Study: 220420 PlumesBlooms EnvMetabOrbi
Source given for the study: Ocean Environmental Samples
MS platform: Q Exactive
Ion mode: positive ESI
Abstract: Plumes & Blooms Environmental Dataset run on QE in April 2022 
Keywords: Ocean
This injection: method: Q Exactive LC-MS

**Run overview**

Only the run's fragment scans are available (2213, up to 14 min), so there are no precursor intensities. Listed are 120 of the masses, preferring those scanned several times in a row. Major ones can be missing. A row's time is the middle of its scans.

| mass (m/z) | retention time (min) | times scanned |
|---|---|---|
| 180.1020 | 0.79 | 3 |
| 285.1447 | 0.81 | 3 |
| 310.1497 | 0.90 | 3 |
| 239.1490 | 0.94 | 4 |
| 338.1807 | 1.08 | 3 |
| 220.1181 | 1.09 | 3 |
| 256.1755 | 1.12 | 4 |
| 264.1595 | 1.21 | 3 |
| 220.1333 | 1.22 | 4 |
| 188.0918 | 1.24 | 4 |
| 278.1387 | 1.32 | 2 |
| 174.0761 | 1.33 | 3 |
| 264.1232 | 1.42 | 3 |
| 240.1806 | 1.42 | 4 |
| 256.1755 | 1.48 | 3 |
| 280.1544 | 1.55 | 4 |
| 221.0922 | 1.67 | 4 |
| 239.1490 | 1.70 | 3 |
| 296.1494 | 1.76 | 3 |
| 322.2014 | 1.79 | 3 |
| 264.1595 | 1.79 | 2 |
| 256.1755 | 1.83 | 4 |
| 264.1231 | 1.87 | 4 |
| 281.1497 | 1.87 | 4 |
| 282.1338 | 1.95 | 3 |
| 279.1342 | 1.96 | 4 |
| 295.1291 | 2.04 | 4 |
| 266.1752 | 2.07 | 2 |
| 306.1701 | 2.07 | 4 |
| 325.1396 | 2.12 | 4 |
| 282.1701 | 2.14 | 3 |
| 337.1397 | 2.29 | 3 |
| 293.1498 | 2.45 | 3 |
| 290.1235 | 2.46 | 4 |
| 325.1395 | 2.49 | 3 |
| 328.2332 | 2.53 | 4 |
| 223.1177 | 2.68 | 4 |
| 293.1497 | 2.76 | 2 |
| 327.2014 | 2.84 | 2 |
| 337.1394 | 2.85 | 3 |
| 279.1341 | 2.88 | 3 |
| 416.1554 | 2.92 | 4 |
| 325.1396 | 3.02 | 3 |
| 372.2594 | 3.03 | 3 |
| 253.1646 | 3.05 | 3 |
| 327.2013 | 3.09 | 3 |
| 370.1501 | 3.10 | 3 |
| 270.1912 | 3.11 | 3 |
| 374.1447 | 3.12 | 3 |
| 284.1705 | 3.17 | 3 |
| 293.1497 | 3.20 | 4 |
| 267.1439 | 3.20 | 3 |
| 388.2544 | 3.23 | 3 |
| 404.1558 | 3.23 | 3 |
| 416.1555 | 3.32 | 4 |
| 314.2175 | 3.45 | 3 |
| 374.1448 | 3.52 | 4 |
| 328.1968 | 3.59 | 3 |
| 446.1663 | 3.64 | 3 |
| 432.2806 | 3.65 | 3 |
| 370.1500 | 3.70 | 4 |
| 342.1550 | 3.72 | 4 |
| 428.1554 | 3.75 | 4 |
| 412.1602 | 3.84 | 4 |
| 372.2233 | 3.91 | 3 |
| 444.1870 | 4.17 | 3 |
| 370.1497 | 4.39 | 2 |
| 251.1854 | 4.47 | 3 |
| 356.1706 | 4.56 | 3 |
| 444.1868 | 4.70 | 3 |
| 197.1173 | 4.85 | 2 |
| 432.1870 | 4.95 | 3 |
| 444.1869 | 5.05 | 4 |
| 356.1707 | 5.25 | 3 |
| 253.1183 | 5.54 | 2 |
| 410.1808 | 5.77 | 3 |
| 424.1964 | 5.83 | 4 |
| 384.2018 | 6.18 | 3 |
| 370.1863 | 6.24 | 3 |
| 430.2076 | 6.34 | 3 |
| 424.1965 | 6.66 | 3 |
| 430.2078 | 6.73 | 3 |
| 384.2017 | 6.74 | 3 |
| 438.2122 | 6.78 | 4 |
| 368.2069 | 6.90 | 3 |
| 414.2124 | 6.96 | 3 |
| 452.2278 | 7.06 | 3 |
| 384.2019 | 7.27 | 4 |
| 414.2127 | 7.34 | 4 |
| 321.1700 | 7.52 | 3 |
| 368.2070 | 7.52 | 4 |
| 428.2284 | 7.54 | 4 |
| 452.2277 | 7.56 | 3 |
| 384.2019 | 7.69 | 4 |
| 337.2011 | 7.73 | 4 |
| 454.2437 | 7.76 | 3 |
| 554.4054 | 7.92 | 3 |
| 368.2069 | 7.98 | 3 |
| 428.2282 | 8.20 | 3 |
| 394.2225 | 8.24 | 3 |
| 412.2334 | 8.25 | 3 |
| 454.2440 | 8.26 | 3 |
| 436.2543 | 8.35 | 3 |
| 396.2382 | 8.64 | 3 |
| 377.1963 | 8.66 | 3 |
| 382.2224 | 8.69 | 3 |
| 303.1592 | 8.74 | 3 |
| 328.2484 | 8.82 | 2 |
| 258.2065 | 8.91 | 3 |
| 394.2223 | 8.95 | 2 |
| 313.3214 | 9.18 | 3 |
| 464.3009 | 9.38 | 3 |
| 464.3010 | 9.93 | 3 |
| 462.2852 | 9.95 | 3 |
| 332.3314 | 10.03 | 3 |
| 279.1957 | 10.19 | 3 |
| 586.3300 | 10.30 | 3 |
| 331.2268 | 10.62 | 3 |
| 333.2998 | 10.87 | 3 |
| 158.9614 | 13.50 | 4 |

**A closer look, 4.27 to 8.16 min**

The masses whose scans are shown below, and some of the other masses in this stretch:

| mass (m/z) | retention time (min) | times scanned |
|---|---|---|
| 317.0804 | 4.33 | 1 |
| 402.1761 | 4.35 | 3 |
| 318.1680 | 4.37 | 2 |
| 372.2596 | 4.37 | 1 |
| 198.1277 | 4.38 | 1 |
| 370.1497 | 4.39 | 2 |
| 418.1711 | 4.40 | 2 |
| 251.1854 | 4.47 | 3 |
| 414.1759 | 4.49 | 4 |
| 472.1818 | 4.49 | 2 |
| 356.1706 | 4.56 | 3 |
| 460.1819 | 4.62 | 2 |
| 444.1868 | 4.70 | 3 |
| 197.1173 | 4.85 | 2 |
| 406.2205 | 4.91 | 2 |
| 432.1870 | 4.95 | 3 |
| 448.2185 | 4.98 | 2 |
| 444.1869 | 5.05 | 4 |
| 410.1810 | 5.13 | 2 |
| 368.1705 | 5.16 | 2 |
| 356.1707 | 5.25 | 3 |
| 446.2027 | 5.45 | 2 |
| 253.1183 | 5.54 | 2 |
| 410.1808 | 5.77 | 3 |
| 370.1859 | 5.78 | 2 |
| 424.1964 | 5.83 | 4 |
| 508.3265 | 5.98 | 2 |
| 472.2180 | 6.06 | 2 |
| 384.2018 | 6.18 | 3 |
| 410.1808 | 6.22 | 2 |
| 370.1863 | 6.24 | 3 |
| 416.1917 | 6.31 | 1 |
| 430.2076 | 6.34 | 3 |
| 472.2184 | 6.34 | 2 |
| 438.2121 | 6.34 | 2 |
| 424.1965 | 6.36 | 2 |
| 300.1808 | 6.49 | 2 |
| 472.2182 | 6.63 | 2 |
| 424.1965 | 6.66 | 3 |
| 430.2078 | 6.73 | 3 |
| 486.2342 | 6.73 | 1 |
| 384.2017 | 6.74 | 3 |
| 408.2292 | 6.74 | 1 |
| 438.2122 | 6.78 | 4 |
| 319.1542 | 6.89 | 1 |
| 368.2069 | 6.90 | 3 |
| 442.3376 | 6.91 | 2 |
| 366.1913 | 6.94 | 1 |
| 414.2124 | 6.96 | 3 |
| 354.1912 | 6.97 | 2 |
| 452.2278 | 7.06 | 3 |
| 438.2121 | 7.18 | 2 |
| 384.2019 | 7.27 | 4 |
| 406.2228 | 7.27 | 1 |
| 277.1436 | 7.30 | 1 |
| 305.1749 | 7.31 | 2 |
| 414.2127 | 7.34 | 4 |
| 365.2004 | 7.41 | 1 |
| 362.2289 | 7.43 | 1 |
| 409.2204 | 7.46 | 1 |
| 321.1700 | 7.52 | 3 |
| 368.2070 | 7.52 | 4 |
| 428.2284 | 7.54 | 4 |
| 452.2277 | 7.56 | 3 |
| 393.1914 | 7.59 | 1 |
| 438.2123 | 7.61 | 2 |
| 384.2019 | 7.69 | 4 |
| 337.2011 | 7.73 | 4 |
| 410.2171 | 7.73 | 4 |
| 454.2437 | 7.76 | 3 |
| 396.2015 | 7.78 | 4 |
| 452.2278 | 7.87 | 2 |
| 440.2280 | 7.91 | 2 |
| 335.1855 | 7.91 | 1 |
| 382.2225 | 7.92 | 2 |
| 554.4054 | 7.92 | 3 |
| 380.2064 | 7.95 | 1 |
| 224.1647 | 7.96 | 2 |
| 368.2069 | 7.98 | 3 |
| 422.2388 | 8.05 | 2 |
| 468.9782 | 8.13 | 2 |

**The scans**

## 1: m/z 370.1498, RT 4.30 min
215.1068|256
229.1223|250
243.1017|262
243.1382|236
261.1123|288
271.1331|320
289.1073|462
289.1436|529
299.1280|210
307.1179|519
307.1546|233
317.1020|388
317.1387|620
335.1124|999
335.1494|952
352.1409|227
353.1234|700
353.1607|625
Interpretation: C17H24NO8+; most likely C17H20O8 as [M+NH4]+. No structure assigned. Estimated probability 0.87.
Annotated peaks:
- 215.1068: C14H15O2+
- 229.1223: C15H17O2+
- 243.1017: C15H15O3+
- 243.1382: C16H19O2+
- 261.1123: C15H17O4+
- 289.1073: C16H17O5+
- 307.1179: C16H19O6+ (loss of CH5NO2)
- 317.1020: C17H17O6+ (loss of 2 H2O + NH3)
- 335.1124: C17H19O7+ (loss of H2O + NH3)
- 353.1234: C17H21O8+ (loss of NH3)

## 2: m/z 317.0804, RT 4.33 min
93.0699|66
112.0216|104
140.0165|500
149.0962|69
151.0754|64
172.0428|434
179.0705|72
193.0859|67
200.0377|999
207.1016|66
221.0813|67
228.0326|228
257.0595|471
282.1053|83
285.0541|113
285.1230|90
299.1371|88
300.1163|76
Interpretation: C12H17N2O6S+; most likely C12H16N2O6S as [M+H]+. No structure assigned. Estimated probability 0.88.
Annotated peaks:
- 93.0699: C7H9+
- 112.0216: C5H6NS+
- 140.0165: C6H6NOS+
- 149.0962: C10H13O+
- 151.0754: C9H11O2+
- 172.0428: C7H10NO2S+
- 179.0705: C10H11O3+
- 193.0859: C11H13O3+
- 200.0377: C8H10NO3S+
- 221.0813: C12H13O4+ (loss of H4N2O2S)
- 228.0326: C9H10NO4S+ (loss of C3H7NO2)
- 257.0595: C10H13N2O4S+ (loss of C2H4O2)
- 285.0541: C11H13N2O5S+ (loss of CH4O)

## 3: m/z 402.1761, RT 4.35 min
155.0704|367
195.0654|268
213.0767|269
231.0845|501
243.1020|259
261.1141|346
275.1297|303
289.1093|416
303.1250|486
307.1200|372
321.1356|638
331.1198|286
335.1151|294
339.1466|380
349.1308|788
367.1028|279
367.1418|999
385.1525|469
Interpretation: Ion formula C18H28NO9+; adduct and structure open. A better scan would help confirm this.

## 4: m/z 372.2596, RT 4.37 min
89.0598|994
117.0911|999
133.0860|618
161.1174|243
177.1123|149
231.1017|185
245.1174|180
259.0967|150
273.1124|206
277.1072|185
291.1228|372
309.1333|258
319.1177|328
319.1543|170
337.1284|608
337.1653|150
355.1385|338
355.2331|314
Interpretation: C16H38NO8+; most likely C16H34O8 as [M+NH4]+. No structure assigned.

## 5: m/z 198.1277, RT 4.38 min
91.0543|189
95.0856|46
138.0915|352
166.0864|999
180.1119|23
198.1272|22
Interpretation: Best ion formula, uncertain: C14H16N+. This spectrum alone may not be enough to confirm it. Much of the strong signal is not assigned to this ion.

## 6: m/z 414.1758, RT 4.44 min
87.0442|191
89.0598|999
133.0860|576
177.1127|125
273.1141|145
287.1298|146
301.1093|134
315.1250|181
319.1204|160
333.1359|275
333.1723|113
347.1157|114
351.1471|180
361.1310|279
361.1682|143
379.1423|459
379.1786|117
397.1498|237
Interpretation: Ion formula C19H28NO9+; adduct and structure open. A better scan would help confirm this.

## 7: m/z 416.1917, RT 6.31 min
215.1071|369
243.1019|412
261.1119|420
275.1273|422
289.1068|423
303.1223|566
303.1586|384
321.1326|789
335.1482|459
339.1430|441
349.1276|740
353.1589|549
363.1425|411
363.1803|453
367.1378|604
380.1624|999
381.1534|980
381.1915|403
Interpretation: C19H30NO9+; most likely C19H26O9 as [M+NH4]+. No structure assigned. Estimated probability 0.96.
Annotated peaks:
- 215.1071: C14H15O2+
- 275.1273: C16H19O4+
- 289.1068: C16H17O5+
- 303.1223: C17H19O5+
- 303.1586: C18H23O4+
- 321.1326: C17H21O6+
- 349.1276: C18H21O7+
- 353.1589: C18H25O7+ (loss of CH5NO2)

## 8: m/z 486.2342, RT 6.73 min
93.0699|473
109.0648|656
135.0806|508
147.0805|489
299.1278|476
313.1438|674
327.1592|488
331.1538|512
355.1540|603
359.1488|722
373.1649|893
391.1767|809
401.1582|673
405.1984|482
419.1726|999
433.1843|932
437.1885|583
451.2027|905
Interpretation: C23H36NO10+; most likely C23H32O10 as [M+NH4]+. No structure assigned. Estimated probability 0.95.
Annotated peaks:
- 93.0699: C7H9+
- 109.0648: C7H9O+
- 135.0806: C9H11O+
- 147.0805: C10H11O+
- 327.1592: C20H23O4+
- 355.1540: C21H23O5+
- 359.1488: C20H23O6+
- 373.1649: C21H25O6+

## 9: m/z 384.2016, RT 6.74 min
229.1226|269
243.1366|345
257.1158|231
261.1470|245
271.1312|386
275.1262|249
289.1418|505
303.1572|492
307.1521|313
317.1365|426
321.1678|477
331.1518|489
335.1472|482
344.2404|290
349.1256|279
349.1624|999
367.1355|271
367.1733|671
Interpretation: Ion formula C19H30NO7+; adduct and structure open. A better scan would help confirm this.

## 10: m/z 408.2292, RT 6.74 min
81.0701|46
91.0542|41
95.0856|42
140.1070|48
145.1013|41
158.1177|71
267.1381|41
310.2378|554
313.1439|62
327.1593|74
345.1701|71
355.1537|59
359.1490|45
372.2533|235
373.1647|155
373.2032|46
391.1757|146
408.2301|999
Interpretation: Losses from the precursor: HCl to 372.2533. Small ions: 158.1177 C8H16NO2+, 145.1013 C11H13+, 140.1070 C8H14NO+, 95.0856 C7H11+, 91.0542 C7H7+, 81.0701 C6H9+. No confident formula. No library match.

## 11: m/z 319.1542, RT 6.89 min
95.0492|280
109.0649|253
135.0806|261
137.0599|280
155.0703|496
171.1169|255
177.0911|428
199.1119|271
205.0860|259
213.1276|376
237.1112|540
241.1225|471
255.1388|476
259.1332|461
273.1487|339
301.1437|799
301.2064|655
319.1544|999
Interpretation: C18H23O5+; most likely C18H22O5 as [M+H]+. No structure assigned. Estimated probability 0.83.
Annotated peaks:
- 95.0492: C6H7O+
- 109.0649: C7H9O+
- 135.0806: C9H11O+
- 137.0599: C8H9O2+
- 155.0703: C8H11O3+
- 171.1169: C13H15+
- 177.0911: C11H13O2+
- 199.1119: C14H15O+
- 205.0860: C12H13O3+
- 213.1276: C15H17O+
- 241.1225: C16H17O2+ (loss of C2H6O3)
- 255.1388: C17H19O2+ (loss of CH2O2 + H2O)
- 259.1332: C16H19O3+ (loss of C2H4O2)
- 273.1487: C17H21O3+ (loss of CH2O2)
- 301.1437: C18H21O4+ (loss of H2O)
- 319.1544: C18H23O5+ precursor
Candidates for C18H22O5 [M+H]+, with the chance of each:
- Laurycolactone A, CC1=CC(=O)C2(C)C1CC(=O)C1(C)C3C(=O)OC(C3C)C(O)C21: 0.25
- 3-hydroxy-5,17-dioxo-4,5-secoestra-2,10-diene-3-oic acid, CC12CCC3C(=CC=C(O)C(=O)O)C(=O)CCC3C1CCC2=O: 0.10
- CC1=C(C)C2OC1C1(CC(=O)O)C3(C)CC4OC(=O)C21C4(C)C3: 0.06
- not listed: 0.59

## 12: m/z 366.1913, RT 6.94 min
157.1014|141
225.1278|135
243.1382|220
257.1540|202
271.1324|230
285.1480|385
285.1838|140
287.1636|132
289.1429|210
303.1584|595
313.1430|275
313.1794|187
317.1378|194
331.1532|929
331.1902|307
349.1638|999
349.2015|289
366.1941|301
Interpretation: C19H28NO6+; most likely C19H24O6 as [M+NH4]+. No structure assigned. Estimated probability 0.98.
Annotated peaks:
- 157.1014: C12H13+
- 225.1278: C16H17O+
- 243.1382: C16H19O2+
- 257.1540: C17H21O2+
- 271.1324: C17H19O3+
- 285.1480: C18H21O3+
- 287.1636: C18H23O3+ (loss of CH5NO3)
- 289.1429: C17H21O4+ (loss of C2H7NO2)
- 303.1584: C18H23O4+ (loss of CH5NO2)
- 313.1430: C19H21O4+ (loss of 2 H2O + NH3)
- 317.1378: C18H21O5+
- 366.1941: C19H28NO6+ precursor

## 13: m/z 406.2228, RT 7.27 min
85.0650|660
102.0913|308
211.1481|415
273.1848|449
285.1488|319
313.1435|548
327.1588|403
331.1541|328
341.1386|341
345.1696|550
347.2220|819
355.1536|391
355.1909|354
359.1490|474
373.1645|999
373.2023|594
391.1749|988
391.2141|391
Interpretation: Ion formula C22H32NO6+; adduct and structure open. A better scan would help confirm this. Estimated probability 0.97.
Annotated peaks:
- 85.0650: C5H9O+
- 211.1481: C16H19+
- 273.1848: C18H25O2+
- 285.1488: C18H21O3+
- 313.1435: C19H21O4+
- 327.1588: C20H23O4+
- 331.1541: C19H23O5+ (loss of C3H9NO)
- 345.1696: C20H25O5+ (loss of C2H7NO)
- 347.2220: C21H31O4+ (loss of CHNO2)

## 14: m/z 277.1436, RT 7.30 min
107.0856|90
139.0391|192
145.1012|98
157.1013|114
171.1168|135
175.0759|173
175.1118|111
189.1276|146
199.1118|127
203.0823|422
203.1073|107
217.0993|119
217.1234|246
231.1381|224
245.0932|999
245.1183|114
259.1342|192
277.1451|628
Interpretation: Ion formula C16H21O4+; adduct and structure open.

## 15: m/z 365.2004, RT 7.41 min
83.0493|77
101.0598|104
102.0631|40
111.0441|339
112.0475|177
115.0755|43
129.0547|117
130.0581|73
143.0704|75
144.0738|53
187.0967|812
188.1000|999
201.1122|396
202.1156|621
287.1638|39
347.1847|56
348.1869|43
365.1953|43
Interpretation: Ion formula C16H30NO8+; adduct and structure open. The selected precursor is its M+1 isotope peak.

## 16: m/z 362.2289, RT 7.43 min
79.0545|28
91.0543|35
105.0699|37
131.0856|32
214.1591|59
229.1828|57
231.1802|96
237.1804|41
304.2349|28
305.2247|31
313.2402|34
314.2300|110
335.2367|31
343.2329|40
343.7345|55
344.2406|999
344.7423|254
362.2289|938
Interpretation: Best ion formula, uncertain: C19H33NNaO4+. This ion alone may not settle the call. Much of the strong signal is not assigned to this ion.

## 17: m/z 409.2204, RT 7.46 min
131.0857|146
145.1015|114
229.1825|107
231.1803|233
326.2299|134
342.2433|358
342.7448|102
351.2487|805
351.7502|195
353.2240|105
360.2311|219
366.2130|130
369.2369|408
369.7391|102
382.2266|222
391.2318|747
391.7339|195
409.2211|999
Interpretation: Small ions: 145.1015 C11H13+, 131.0857 C10H11+. No confident formula. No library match.

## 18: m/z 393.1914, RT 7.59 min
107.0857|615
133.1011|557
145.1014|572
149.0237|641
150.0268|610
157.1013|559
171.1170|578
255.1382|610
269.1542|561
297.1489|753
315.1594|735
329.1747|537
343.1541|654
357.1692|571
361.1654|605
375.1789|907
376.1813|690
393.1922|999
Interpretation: C21H29O7+; most likely C21H28O7 as [M+H]+. No structure assigned. Estimated probability 0.83.
Annotated peaks:
- 107.0857: C8H11+
- 133.1011: C10H13+
- 145.1014: C11H13+
- 149.0237: C8H5O3+
- 157.1013: C12H13+
- 171.1170: C13H15+
- 255.1382: C17H19O2+
- 269.1542: C18H21O2+
- 297.1489: C19H21O3+
- 315.1594: C19H23O4+ (loss of C2H6O3)
- 329.1747: C20H25O4+ (loss of CH2O2 + H2O)
- 343.1541: C20H23O5+
- 357.1692: C21H25O5+ (loss of 2 H2O)
- 361.1654: C20H25O6+ (loss of CH4O)
- 393.1922: C21H29O7+ precursor

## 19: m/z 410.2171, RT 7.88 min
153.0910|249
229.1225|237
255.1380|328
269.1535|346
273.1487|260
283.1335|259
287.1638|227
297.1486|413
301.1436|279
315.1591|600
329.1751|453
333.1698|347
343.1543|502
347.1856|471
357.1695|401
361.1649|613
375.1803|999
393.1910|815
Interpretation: C21H32NO7+; most likely C21H28O7 as [M+NH4]+. No structure assigned. Estimated probability 0.93.
Annotated peaks:
- 153.0910: C9H13O2+
- 229.1225: C15H17O2+
- 269.1535: C18H21O2+
- 273.1487: C17H21O3+
- 283.1335: C18H19O3+
- 287.1638: C18H23O3+
- 297.1486: C19H21O3+
- 301.1436: C18H21O4+
- 315.1591: C19H23O4+
- 329.1751: C20H25O4+
- 333.1698: C19H25O5+ (loss of C2H7NO2)
- 343.1543: C20H23O5+
- 347.1856: C20H27O5+ (loss of CH5NO2)
- 357.1695: C21H25O5+ (loss of 2 H2O + NH3)
- 361.1649: C20H25O6+
- 375.1803: C21H27O6+ (loss of H2O + NH3)
- 393.1910: C21H29O7+ (loss of NH3)

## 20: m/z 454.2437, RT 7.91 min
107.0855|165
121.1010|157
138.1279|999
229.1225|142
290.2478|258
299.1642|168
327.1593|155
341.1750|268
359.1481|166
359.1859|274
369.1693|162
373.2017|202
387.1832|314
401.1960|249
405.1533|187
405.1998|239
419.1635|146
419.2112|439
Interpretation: Ion formula C23H36NO8+; adduct and structure open. Estimated probability 1.00. Class: Prenol lipids.
Annotated peaks:
- 107.0855: C8H11+
- 121.1010: C9H13+
- 229.1225: C15H17O2+
- 290.2478: C19H32NO+
- 327.1593: C20H23O4+
- 341.1750: C21H25O4+
- 359.1859: C21H27O5+
- 369.1693: C22H25O5+
- 373.2017: C22H29O5+
- 401.1960: C23H29O6+ (loss of 2 H2O + NH3)

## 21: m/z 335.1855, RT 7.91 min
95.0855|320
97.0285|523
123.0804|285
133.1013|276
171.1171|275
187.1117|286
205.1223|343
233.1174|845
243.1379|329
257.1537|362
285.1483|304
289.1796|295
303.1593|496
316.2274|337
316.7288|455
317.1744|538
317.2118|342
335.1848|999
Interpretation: Ion formula C19H27O5+; adduct and structure open. Estimated probability 1.00.
Annotated peaks:
- 95.0855: C7H11+
- 97.0285: C5H5O2+
- 123.0804: C8H11O+
- 133.1013: C10H13+
- 171.1171: C13H15+
- 187.1117: C13H15O+
- 205.1223: C13H17O2+
- 233.1174: C14H17O3+
- 243.1379: C16H19O2+ (loss of C3H8O3)
- 257.1537: C17H21O2+ (loss of C2H6O3)
- 285.1483: C18H21O3+
- 289.1796: C18H25O3+ (loss of CH2O2)
- 303.1593: C18H23O4+ (loss of CH4O)
- 317.1744: C19H25O4+ (loss of H2O)
- 335.1848: C19H27O5+ precursor

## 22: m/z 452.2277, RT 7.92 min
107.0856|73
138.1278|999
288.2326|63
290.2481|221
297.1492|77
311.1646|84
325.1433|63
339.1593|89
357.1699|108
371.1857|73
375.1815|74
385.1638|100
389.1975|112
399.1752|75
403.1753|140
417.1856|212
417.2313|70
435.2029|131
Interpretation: Ion formula C23H34NO8+; adduct and structure open. Estimated probability 0.97.
Annotated peaks:
- 107.0856: C8H11+
- 288.2326: C19H30NO+
- 290.2481: C19H32NO+
- 311.1646: C20H23O3+
- 325.1433: C20H21O4+
- 339.1593: C21H23O4+
- 357.1699: C21H25O5+
- 371.1857: C22H27O5+
- 375.1815: C21H27O6+ (loss of C2H7NO2)
- 385.1638: C22H25O6+
- 403.1753: C22H27O7+
- 435.2029: C23H31O8+ (loss of NH3)

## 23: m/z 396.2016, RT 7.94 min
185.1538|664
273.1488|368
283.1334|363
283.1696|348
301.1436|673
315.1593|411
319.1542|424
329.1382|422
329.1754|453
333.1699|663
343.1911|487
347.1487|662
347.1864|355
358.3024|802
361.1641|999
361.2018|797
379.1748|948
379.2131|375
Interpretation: C20H30NO7+; most likely C20H26O7 as [M+NH4]+. No structure assigned. Estimated probability 0.95.
Annotated peaks:
- 185.1538: C11H21O2+
- 273.1488: C17H21O3+
- 283.1334: C18H19O3+
- 283.1696: C19H23O2+
- 301.1436: C18H21O4+
- 315.1593: C19H23O4+
- 319.1542: C18H23O5+ (loss of C2H7NO2)
- 329.1382: C19H21O5+
- 333.1699: C19H25O5+ (loss of CH5NO2)
- 347.1487: C19H23O6+
- 361.1641: C20H25O6+ (loss of H2O + NH3)
- 379.1748: C20H27O7+ (loss of NH3)

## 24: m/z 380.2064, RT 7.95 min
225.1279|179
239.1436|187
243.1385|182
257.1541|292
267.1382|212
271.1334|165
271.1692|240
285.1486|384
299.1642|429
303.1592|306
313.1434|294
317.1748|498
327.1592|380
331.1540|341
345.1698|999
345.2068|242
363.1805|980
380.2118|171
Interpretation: C20H30NO6+; most likely C20H26O6 as [M+NH4]+. No structure assigned. Estimated probability 0.97.
Annotated peaks:
- 239.1436: C17H19O+
- 243.1385: C16H19O2+
- 257.1541: C17H21O2+
- 267.1382: C18H19O2+
- 271.1334: C17H19O3+
- 271.1692: C18H23O2+
- 285.1486: C18H21O3+
- 299.1642: C19H23O3+
- 303.1592: C18H23O4+ (loss of C2H7NO2)
- 313.1434: C19H21O4+
- 317.1748: C19H25O4+ (loss of CH5NO2)
- 327.1592: C20H23O4+ (loss of 2 H2O + NH3)
- 331.1540: C19H23O5+
- 345.1698: C20H25O5+ (loss of H2O + NH3)
- 363.1805: C20H27O6+ (loss of NH3)

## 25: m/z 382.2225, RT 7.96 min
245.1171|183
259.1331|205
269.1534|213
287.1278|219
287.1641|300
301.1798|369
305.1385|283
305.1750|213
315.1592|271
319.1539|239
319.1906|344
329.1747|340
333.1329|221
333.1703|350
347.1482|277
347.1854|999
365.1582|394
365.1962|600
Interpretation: C20H32NO6+; most likely C20H28O6 as [M+NH4]+. No structure assigned. Estimated probability 0.98.
Annotated peaks:
- 269.1534: C18H21O2+
- 287.1278: C17H19O4+
- 287.1641: C18H23O3+
- 301.1798: C19H25O3+
- 305.1385: C17H21O5+
- 305.1750: C18H25O4+ (loss of C2H7NO2)
- 315.1592: C19H23O4+
- 319.1539: C18H23O5+
- 319.1906: C19H27O4+ (loss of CH5NO2)
- 329.1747: C20H25O4+ (loss of 2 H2O + NH3)
- 333.1703: C19H25O5+
- 347.1854: C20H27O5+ (loss of H2O + NH3)
- 365.1962: C20H29O6+ (loss of NH3)

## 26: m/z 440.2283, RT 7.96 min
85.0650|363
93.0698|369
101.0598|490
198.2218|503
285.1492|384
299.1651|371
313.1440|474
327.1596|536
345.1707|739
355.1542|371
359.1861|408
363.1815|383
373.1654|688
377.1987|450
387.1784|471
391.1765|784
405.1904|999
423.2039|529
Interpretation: Ion formula C22H34NO8+; adduct and structure open. Estimated probability 1.00.
Annotated peaks:
- 85.0650: C5H9O+
- 93.0698: C7H9+
- 101.0598: C5H9O2+
- 198.2218: C13H28N+
- 299.1651: C19H23O3+
- 313.1440: C19H21O4+
- 327.1596: C20H23O4+
- 345.1707: C20H25O5+
- 355.1542: C21H23O5+
- 359.1861: C21H27O5+
- 363.1815: C20H27O6+ (loss of C2H7NO2)
- 373.1654: C21H25O6+
- 391.1765: C21H27O7+
- 405.1904: C22H29O7+ (loss of H2O + NH3)

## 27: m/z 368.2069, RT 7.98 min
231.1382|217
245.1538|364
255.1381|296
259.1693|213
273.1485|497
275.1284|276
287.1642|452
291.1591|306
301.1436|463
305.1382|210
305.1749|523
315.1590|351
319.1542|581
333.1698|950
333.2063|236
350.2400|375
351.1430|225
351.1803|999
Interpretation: C19H30NO6+; most likely C19H26O6 as [M+NH4]+. No structure assigned. Estimated probability 0.98.
Annotated peaks:
- 231.1382: C15H19O2+
- 245.1538: C16H21O2+
- 255.1381: C17H19O2+
- 259.1693: C17H23O2+
- 273.1485: C17H21O3+
- 275.1284: C16H19O4+
- 287.1642: C18H23O3+
- 291.1591: C17H23O4+ (loss of C2H7NO2)
- 301.1436: C18H21O4+
- 305.1382: C17H21O5+
- 305.1749: C18H25O4+ (loss of CH5NO2)
- 315.1590: C19H23O4+ (loss of 2 H2O + NH3)
- 319.1542: C18H23O5+
- 333.1698: C19H25O5+ (loss of H2O + NH3)
- 351.1803: C19H27O6+ (loss of NH3)

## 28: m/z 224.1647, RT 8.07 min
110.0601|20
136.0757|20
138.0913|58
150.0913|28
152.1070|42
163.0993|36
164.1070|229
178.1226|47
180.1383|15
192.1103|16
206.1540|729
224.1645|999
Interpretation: C13H22NO2+; most likely C13H21NO2 as [M+H]+. No structure assigned. Estimated probability 0.85.
Annotated peaks:
- 138.0913: C8H12NO+ (loss of C5H10O)
- 152.1070: C9H14NO+ (loss of C4H8O)
- 164.1070: C10H14NO+ (loss of C3H8O)
- 178.1226: C11H16NO+ (loss of C2H6O)
- 206.1540: C13H20NO+ (loss of H2O)
- 224.1645: C13H22NO2+ precursor

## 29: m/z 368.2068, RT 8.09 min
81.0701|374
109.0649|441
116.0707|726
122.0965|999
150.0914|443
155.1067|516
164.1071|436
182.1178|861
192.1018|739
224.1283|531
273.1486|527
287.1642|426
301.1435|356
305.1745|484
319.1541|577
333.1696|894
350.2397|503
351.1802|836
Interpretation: Ion formula C19H30NO6+; adduct and structure open. Estimated probability 0.99.
Annotated peaks:
- 81.0701: C6H9+
- 109.0649: C7H9O+
- 150.0914: C9H12NO+
- 155.1067: C9H15O2+
- 164.1071: C10H14NO+
- 182.1178: C10H16NO2+
- 192.1018: C11H14NO2+
- 224.1283: C12H18NO3+
- 273.1486: C17H21O3+
- 287.1642: C18H23O3+
- 301.1435: C18H21O4+
- 305.1745: C18H25O4+ (loss of CH5NO2)
- 319.1541: C18H23O5+
- 333.1696: C19H25O5+ (loss of H2O + NH3)
- 351.1802: C19H27O6+ (loss of NH3)

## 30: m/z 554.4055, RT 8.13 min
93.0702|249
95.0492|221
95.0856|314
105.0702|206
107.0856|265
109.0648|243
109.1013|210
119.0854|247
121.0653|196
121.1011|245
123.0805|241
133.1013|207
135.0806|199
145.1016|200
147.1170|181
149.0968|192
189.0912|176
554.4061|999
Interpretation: Best ion formula, uncertain: C31H56NO7+. Estimated probability 0.82.
Annotated peaks:
- 93.0702: C7H9+
- 95.0492: C6H7O+
- 95.0856: C7H11+
- 105.0702: C8H9+
- 107.0856: C8H11+
- 109.0648: C7H9O+
- 109.1013: C8H13+
- 119.0854: C9H11+
- 121.0653: C8H9O+
- 121.1011: C9H13+
- 123.0805: C8H11O+
- 133.1013: C10H13+
- 135.0806: C9H11O+
- 145.1016: C11H13+
- 147.1170: C11H15+
- 149.0968: C10H13O+
- 189.0912: C12H13O2+
- 554.4061: C31H56NO7+ precursor

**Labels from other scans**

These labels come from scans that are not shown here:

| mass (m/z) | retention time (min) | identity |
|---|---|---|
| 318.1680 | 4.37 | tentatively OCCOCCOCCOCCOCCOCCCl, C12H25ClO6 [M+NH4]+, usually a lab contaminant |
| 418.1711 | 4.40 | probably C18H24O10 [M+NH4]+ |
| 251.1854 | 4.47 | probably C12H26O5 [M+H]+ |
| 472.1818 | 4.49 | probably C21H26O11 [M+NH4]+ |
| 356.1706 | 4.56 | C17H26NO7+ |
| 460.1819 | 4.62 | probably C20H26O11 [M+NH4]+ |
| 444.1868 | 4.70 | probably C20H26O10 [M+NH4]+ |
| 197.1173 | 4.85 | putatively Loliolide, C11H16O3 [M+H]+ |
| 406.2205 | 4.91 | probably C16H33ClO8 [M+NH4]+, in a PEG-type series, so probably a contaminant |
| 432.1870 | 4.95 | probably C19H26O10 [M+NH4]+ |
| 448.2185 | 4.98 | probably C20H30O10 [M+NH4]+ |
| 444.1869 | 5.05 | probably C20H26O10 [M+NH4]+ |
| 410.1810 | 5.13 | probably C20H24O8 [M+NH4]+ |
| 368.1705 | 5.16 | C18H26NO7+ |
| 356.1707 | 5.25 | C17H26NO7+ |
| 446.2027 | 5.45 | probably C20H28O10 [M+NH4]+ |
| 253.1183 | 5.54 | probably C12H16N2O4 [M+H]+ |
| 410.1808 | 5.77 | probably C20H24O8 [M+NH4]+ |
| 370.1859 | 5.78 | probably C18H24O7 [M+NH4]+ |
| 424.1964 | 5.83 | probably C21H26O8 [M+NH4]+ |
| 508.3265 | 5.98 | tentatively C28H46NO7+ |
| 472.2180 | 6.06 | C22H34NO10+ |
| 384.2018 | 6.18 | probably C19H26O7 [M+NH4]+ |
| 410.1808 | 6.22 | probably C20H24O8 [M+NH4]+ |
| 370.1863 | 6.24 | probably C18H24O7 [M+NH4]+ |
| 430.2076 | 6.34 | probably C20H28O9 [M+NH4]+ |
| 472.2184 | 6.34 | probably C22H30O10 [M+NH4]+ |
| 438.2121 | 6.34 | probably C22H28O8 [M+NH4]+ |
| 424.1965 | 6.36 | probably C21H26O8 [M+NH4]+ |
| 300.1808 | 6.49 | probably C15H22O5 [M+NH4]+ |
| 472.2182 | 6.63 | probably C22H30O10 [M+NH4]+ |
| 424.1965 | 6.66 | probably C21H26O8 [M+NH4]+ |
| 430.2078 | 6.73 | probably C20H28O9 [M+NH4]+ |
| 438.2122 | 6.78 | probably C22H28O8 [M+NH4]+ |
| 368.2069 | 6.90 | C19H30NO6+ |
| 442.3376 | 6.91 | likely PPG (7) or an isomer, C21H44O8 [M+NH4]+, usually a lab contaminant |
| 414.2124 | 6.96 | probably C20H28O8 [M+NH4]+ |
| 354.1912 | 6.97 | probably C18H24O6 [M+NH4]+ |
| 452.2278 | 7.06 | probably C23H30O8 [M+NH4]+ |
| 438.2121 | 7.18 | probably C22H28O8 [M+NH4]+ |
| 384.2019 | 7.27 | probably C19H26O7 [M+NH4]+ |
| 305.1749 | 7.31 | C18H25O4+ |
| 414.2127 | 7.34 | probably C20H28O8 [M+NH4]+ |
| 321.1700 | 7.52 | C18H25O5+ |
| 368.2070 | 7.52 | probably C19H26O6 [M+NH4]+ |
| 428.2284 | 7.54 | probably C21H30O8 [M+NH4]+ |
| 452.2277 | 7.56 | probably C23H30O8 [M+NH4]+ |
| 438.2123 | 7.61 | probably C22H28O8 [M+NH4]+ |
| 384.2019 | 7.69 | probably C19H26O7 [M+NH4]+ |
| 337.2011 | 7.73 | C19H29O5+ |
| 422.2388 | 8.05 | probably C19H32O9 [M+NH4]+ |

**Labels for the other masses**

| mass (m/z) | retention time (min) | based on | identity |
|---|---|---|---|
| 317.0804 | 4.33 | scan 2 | probably C12H16N2O6S [M+H]+ |
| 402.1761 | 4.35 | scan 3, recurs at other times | probably C18H28NO9+ (perhaps background, or a peak's tail) |
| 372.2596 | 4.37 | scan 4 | probably C16H34O8 [M+NH4]+ |
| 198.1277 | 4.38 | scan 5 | tentatively C14H16N+ (the spectrum may be mixed) |
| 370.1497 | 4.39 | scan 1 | probably C17H20O8 [M+NH4]+ |
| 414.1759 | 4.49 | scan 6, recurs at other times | probably C19H28NO9+ (perhaps background, or a peak's tail) |
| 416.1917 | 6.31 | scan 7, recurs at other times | probably C19H26O9 [M+NH4]+ (perhaps background, or a peak's tail) |
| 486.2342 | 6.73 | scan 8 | probably C23H32O10 [M+NH4]+ |
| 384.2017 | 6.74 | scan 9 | probably C19H30NO7+ |
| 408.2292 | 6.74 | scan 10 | not assigned |
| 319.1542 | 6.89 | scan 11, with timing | probably [M+H-H2O]+ of the molecule that gives 354.1912 (C18H24O6) |
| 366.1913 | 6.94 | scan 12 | probably C19H24O6 [M+NH4]+ |
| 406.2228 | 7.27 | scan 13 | probably C22H32NO6+ |
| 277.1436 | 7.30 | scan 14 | probably C16H21O4+ |
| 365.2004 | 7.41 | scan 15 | perhaps an isotope peak of C16H30NO8+ |
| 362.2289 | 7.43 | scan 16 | tentatively C19H33NNaO4+ (the spectrum may be mixed) |
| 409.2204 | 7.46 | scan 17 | not assigned |
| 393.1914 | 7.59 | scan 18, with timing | probably [M+H-H2O]+ of the molecule that gives 428.2284 (C21H30O8) |
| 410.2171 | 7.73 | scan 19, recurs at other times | probably C21H28O7 [M+NH4]+ (perhaps background, or a peak's tail) |
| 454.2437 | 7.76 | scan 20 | C23H36NO8+ |
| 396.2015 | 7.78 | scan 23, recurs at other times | probably C20H26O7 [M+NH4]+ (perhaps background, or a peak's tail) |
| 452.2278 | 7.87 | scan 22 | C23H34NO8+ |
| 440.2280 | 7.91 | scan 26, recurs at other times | C22H34NO8+ (perhaps background, or a peak's tail) |
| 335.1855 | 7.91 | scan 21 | C19H27O5+ |
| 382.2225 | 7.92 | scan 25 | probably C20H28O6 [M+NH4]+ |
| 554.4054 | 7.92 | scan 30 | tentatively C31H56NO7+ |
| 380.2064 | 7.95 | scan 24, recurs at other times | probably C20H26O6 [M+NH4]+ (perhaps background, or a peak's tail) |
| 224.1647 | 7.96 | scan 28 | probably C13H21NO2 [M+H]+ |
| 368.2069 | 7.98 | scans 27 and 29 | probably C19H26O6 [M+NH4]+ |
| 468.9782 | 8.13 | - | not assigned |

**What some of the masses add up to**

- At 6.97 min, 2 masses probably come from one molecule, C18H24O6: 354.1912 [M+NH4]+ and 319.1542 [M+H-H2O]+.
- At 7.54 min, 2 masses probably come from one molecule, C21H30O8: 428.2284 [M+NH4]+ and 393.1914 [M+H-H2O]+.